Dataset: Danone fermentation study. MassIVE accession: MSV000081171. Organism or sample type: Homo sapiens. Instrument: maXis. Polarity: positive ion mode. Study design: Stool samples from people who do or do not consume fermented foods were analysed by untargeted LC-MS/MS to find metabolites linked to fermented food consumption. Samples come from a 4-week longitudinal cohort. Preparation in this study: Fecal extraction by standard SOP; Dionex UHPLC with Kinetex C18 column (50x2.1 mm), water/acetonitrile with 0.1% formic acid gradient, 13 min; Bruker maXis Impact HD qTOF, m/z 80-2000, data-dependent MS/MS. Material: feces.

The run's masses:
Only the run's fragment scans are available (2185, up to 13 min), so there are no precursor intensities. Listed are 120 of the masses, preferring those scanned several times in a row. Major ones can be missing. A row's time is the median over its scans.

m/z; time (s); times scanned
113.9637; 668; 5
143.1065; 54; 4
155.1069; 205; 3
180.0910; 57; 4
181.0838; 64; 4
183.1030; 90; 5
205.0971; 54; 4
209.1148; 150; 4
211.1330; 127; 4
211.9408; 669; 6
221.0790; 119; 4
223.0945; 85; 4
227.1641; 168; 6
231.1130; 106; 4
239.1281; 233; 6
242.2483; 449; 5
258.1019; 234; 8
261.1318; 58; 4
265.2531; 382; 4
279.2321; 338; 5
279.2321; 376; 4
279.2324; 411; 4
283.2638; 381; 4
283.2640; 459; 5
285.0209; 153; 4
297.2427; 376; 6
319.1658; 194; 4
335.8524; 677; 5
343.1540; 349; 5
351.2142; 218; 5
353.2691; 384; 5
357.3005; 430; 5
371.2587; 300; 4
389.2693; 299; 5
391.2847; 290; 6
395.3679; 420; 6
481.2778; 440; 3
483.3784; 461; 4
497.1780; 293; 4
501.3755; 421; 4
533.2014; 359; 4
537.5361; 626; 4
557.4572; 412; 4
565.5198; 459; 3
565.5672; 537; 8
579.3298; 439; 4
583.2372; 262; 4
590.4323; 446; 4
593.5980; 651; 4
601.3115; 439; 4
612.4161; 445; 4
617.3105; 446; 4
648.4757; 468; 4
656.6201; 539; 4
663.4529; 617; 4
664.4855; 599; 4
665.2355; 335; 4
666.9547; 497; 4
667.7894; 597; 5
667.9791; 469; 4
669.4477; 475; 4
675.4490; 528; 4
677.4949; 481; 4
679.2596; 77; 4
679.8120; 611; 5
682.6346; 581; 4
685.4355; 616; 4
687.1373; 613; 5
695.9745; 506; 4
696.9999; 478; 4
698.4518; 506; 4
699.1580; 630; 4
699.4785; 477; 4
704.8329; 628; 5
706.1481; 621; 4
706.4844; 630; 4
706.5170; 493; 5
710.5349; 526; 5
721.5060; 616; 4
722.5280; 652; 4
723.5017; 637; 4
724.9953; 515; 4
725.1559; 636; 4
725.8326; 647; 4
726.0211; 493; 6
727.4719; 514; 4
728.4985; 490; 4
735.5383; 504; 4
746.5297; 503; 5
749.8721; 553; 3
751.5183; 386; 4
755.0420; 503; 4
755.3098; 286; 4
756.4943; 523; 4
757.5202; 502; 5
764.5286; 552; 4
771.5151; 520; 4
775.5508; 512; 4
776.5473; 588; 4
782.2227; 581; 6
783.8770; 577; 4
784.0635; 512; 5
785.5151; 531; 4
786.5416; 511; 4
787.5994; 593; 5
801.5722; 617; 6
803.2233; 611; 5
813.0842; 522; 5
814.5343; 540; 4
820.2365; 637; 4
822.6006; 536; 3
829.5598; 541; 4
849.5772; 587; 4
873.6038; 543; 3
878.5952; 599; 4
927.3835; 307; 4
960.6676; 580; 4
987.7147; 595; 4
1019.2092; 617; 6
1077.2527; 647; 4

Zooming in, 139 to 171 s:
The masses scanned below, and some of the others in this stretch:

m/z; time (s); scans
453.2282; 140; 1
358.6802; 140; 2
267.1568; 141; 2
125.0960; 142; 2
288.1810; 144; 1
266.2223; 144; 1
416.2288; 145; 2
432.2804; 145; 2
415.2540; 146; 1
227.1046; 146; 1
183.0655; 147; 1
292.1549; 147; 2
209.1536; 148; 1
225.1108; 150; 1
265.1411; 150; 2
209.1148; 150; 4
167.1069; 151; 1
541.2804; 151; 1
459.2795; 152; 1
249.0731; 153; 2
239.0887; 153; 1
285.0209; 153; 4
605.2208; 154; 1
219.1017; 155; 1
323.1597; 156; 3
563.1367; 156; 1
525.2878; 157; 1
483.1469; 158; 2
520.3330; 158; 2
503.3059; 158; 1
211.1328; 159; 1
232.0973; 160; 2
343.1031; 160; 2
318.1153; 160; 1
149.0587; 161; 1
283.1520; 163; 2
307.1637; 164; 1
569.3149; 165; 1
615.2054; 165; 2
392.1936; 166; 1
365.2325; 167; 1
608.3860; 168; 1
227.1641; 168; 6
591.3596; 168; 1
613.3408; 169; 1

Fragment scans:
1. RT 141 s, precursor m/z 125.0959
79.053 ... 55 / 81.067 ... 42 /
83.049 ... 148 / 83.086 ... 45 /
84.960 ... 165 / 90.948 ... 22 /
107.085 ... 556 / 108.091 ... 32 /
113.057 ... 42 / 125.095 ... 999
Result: Ion C8H13O+, likely [M+H]+ of C8H12O; structure open. Likely class: Organooxygen compounds.
Possible structures for C8H12O [M+H]+ (probability):
3,6-dimethylcyclohex-3-en-1-one, CC1=CCC(C)C(=O)C1, p=0.12
6-Methyl-3,5-heptadien-2-one, CC(=O)C=CC=C(C)C, p=0.12
4,6-dimethylcyclohex-3-en-1-one, CC1=CCC(=O)C(C)C1, p=0.05
3,5,5-trimethyl-2-cyclopenten-1-one, CC1=CC(=O)C(C)(C)C1, p=0.03
not listed, p=0.68
Assigned peaks:
79.053 C6H7+ (C2H6O lost)
83.049 C5H7O+ (C3H6 lost)
83.086 C6H11+ (C2H2O lost)
107.085 C8H11+ (H2O lost)
125.095 precursor

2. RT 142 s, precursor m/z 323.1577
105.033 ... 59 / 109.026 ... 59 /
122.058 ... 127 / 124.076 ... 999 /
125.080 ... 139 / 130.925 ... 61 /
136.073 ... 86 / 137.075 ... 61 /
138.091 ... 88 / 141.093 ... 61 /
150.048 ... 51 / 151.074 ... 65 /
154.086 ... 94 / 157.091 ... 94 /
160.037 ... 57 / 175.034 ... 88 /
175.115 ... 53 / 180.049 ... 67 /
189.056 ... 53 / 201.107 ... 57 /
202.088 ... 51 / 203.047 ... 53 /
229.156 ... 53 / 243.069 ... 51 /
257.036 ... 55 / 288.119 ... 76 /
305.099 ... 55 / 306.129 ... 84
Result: By mass alone: 138.091 C8H12NO+, 124.076 C7H10NO+.

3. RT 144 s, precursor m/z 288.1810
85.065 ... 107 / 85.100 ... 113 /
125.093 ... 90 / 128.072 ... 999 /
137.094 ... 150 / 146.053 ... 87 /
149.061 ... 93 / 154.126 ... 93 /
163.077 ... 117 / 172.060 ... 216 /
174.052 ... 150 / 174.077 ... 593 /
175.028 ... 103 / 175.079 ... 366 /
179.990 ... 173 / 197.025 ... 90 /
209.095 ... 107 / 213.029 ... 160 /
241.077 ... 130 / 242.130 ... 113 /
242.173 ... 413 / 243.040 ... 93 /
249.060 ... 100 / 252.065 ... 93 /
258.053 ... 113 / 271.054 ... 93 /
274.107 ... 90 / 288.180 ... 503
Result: Best ion formula, uncertain: C14H26NO5+.

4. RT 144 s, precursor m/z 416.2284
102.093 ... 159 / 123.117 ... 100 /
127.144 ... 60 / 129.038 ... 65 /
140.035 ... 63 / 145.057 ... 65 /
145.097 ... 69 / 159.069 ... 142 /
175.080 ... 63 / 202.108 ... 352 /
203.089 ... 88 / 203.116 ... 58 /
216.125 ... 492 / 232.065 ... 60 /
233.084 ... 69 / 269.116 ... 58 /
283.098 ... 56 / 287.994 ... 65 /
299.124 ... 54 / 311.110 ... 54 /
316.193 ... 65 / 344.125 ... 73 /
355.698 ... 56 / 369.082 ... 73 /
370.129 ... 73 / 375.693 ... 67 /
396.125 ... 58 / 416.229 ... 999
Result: Composition C20H34NO8+; not identified further. This scan alone may not settle the call.

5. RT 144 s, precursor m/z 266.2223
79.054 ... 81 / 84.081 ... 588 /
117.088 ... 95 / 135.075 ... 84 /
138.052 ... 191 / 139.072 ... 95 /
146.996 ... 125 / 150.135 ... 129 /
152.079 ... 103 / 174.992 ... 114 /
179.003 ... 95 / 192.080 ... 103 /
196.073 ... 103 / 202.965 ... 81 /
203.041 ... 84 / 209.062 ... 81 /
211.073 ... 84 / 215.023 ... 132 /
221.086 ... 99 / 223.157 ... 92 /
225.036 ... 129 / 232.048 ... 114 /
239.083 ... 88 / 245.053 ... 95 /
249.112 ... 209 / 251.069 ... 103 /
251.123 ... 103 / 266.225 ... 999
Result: By mass alone: 84.081 C5H10N+, 79.054 C6H7+. Possible markers: 84.081 (lysine or pipecolate immonium).

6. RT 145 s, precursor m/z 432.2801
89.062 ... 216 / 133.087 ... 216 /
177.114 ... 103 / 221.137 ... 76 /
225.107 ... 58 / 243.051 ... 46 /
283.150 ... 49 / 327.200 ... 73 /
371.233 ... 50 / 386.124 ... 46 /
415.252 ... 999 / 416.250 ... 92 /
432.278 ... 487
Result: Best ion formula, uncertain: C18H42NO10+. Another ion of the same compound would help confirm this.
Assigned peaks:
221.137 C10H21O5+
415.252 C18H39O10+ (NH3 lost)
416.250 C17H38NO10+ (CH4 lost)
432.278 precursor

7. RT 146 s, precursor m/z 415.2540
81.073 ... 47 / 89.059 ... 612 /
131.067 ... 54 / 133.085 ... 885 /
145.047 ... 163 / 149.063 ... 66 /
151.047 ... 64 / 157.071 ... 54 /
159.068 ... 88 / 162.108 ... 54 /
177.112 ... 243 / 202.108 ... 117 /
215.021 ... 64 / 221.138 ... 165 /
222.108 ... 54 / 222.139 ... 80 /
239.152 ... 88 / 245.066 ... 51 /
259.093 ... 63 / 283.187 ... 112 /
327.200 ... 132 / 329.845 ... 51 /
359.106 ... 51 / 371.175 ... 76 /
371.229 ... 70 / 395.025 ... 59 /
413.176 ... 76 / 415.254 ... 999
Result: [M+H]+ of C18H38O10, probably Nonaethylene glycol, OCCOCCOCCOCCOCCOCCOCCOCCOCCO.
Possible structures for C18H38O10 [M+H]+ (probability):
Nonaethylene glycol, OCCOCCOCCOCCOCCOCCOCCOCCOCCO, p=0.82
OCCOCCOCCOCC(COCCO)COCCOCCOCCO, p=0.05
not listed, p=0.13
Assigned peaks:
89.059 C4H9O2+
133.085 C6H13O3+
177.112 C8H17O4+
221.138 C10H21O5+
327.200 C14H31O8+ (C4H8O2 lost)
415.254 precursor

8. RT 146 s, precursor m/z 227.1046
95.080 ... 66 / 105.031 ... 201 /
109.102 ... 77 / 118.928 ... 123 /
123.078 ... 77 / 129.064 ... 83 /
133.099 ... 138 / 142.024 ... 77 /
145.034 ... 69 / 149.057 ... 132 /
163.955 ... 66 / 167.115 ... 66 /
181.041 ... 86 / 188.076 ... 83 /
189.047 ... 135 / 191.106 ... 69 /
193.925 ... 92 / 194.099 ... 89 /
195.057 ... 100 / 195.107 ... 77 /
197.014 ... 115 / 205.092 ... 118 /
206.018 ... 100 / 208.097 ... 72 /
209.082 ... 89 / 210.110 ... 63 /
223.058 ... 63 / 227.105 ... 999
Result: Best ion formula, uncertain: C13H16NaO2+.

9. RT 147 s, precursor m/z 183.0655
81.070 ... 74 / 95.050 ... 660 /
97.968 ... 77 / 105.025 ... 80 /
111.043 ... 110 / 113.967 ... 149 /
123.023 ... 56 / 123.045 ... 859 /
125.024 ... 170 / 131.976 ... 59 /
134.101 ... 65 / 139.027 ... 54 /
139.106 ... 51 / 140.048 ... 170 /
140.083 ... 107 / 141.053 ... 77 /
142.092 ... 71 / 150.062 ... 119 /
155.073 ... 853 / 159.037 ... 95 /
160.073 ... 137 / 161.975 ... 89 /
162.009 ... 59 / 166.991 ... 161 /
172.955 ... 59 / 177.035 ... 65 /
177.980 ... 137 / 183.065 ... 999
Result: [M+H]+ of C9H10O4; best candidate, uncertain: Syringaldehyde, COc1cc(C=O)cc(OC)c1O.

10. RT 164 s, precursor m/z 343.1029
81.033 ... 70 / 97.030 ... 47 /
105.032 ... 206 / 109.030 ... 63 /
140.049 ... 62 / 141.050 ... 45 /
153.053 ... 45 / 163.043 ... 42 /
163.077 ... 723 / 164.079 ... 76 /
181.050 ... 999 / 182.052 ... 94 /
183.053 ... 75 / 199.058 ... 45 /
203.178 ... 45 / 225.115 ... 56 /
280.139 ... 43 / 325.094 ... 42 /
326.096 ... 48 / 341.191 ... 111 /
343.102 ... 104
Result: Best ion formula, uncertain: C15H19O9+. This scan alone may not settle the call.

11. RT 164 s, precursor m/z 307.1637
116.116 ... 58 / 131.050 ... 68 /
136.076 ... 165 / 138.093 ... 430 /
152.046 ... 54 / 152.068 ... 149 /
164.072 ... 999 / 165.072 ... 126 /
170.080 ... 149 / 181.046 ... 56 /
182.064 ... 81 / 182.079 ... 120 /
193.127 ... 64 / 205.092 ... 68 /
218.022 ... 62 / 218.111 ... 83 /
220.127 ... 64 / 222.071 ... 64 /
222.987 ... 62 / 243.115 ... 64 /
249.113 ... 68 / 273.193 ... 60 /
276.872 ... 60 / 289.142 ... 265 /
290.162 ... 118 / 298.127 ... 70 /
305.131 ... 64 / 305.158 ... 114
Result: Best ion formula, uncertain: C14H24N2NaO4+. This scan alone may not settle the call.

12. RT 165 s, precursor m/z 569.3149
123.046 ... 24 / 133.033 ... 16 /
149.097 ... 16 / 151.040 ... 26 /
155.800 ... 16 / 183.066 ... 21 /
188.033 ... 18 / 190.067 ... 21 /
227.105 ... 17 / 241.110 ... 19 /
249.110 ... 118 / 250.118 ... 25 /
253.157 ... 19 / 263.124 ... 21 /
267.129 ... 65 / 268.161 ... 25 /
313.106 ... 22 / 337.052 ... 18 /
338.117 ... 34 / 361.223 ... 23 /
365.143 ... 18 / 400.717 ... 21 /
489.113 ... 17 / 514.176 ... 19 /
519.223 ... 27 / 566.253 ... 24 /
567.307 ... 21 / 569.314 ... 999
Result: Composition C24H50NaO13+; not identified further. Another ion of the same compound would help confirm this.

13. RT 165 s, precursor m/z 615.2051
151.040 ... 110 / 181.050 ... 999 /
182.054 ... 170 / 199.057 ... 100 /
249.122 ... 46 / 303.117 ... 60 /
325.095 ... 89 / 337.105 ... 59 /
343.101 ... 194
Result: Best ion formula, uncertain: C31H35O13+. This scan alone may not settle the call.
Assigned peaks:
151.040 C8H7O3+
181.050 C9H9O4+
303.117 C24H15+
343.101 C15H19O9+

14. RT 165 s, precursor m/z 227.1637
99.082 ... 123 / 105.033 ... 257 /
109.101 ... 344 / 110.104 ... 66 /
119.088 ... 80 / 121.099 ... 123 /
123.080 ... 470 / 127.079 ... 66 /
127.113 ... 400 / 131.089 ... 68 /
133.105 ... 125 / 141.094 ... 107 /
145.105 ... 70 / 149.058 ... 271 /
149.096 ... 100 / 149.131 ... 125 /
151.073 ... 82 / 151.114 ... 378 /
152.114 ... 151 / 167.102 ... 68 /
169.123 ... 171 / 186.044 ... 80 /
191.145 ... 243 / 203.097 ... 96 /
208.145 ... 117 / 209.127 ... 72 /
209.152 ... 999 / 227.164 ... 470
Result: Best ion formula, uncertain: C13H23O3+.

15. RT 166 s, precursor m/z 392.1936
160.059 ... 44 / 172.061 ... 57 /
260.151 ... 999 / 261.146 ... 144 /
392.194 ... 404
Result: Best ion formula, uncertain: C18H26N5O5+.
Possible structures for C18H25N5O5 [M+H]+ (probability):
CCCCCC(O)C#Cc1nc(N)c2ncn(C3OC(CO)C(O)C3O)c2n1, p=0.15
CC(C)CC(C)(O)C#Cc1nc(N)c2ncn(C3OC(CO)C(O)C3O)c2n1, p=0.12
CCCCC#Cc1nc(NOCC)c2ncn(C3OC(CO)C(O)C3O)c2n1, p=0.08
not listed, p=0.65

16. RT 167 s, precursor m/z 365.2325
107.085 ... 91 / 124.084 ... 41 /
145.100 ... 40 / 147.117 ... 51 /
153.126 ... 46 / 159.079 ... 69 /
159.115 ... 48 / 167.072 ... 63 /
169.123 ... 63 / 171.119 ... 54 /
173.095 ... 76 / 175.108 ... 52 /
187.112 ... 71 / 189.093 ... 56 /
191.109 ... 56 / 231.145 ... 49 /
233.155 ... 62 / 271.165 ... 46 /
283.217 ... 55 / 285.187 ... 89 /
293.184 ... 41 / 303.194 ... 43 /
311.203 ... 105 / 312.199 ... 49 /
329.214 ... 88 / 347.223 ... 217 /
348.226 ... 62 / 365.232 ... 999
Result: Ion C21H33O5+, likely [M+H]+ of C21H32O5; structure open.

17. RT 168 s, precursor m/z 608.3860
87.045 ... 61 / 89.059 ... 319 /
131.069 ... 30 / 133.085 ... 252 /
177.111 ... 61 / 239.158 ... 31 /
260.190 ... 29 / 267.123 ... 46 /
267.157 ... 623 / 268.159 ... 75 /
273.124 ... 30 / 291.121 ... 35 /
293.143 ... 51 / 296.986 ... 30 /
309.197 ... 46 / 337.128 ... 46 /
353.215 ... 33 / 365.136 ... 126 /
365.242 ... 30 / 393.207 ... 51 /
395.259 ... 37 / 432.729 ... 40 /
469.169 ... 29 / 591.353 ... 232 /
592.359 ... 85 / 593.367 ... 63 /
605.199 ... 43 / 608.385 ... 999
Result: Composition C26H58NO14+; not identified further. This scan alone may not settle the call.

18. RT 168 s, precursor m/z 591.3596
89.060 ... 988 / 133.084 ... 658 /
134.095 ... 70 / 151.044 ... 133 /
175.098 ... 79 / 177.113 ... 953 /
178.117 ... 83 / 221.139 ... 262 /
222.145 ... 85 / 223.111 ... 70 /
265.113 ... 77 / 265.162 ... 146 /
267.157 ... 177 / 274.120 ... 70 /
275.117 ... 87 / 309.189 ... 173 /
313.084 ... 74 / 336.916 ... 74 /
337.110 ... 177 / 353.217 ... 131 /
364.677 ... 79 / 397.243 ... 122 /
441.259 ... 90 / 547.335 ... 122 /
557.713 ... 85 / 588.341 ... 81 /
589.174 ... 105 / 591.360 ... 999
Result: [M+H]+ of C26H54O14, probably HO-PEG13-OH, OCCOCCOCCOCCOCCOCCOCCOCCOCCOCCOCCOCCOCCO.

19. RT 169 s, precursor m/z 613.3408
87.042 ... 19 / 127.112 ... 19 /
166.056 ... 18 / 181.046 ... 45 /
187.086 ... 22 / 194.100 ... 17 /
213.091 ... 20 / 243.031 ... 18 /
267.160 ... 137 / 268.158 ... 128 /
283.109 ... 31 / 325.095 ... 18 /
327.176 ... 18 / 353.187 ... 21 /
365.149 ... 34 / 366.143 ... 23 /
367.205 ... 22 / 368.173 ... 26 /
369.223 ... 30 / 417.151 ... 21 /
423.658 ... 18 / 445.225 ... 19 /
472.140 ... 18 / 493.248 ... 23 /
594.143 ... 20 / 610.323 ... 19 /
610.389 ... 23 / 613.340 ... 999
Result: Appears at about the same time as scan 18, and together they fit one molecule, C26H54O14, as [M+H]+ there and [M+Na]+ here. The ion is then C26H54NaO14+.

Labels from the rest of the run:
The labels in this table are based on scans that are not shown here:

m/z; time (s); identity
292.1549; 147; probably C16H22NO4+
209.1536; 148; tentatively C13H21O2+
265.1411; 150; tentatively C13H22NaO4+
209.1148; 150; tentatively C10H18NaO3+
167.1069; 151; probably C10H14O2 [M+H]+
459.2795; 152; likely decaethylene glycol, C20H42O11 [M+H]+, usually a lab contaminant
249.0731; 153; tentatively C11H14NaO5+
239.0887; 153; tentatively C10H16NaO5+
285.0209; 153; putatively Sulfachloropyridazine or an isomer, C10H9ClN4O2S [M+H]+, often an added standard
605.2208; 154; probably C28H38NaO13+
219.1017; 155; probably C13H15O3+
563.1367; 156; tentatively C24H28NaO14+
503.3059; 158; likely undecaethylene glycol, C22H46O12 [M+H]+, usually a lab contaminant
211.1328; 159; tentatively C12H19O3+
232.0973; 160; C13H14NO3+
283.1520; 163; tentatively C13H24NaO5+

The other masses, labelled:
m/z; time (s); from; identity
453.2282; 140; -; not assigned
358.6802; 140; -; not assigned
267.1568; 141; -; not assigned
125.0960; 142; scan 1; probably C8H12O [M+H]+
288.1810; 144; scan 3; tentatively C14H26NO5+
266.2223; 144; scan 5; not assigned
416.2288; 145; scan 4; probably C20H34NO8+
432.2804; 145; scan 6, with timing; probably [M+NH4]+ of the molecule that gives 415.2540 (likely Nonaethylene glycol), usually a lab contaminant
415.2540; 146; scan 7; likely Nonaethylene glycol, C18H38O10 [M+H]+, usually a lab contaminant
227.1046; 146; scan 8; tentatively C13H16NaO2+
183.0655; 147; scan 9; tentatively Syringaldehyde, C9H10O4 [M+H]+
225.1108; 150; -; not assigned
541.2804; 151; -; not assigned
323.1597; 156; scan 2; not assigned
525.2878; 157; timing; probably [M+Na]+ of the molecule that gives 503.3059 (likely undecaethylene glycol), usually a lab contaminant
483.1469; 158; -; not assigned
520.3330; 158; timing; probably [M+NH4]+ of the molecule that gives 503.3059 (likely undecaethylene glycol), usually a lab contaminant
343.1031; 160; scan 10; tentatively C15H19O9+
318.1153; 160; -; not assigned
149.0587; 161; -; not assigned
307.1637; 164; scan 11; tentatively C14H24N2NaO4+
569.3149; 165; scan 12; probably C24H50NaO13+, in a PEG-type series, so probably a contaminant
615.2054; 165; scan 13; tentatively C31H35O13+
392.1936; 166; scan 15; tentatively C18H26N5O5+
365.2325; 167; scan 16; probably C21H32O5 [M+H]+
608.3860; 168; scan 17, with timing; probably [M+NH4]+ of the molecule that gives 591.3596 (likely HO-PEG13-OH), usually a lab contaminant
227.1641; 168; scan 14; tentatively C13H23O3+
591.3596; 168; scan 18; likely HO-PEG13-OH, C26H54O14 [M+H]+, usually a lab contaminant
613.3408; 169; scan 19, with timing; probably [M+Na]+ of the molecule that gives 591.3596 (likely HO-PEG13-OH), usually a lab contaminant

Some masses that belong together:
- At 146 s, 2 masses probably come from one molecule, likely Nonaethylene glycol (C18H38O10), usually a lab contaminant: 415.2540 [M+H]+ and 432.2804 [M+NH4]+.
- At 158 s, 3 masses probably come from one molecule, likely undecaethylene glycol (C22H46O12), usually a lab contaminant: 503.3059 [M+H]+, 525.2878 [M+Na]+ and 520.3330 [M+NH4]+.
- At 168 s, 3 masses probably come from one molecule, likely HO-PEG13-OH (C26H54O14), usually a lab contaminant: 591.3596 [M+H]+, 613.3408 [M+Na]+ and 608.3860 [M+NH4]+.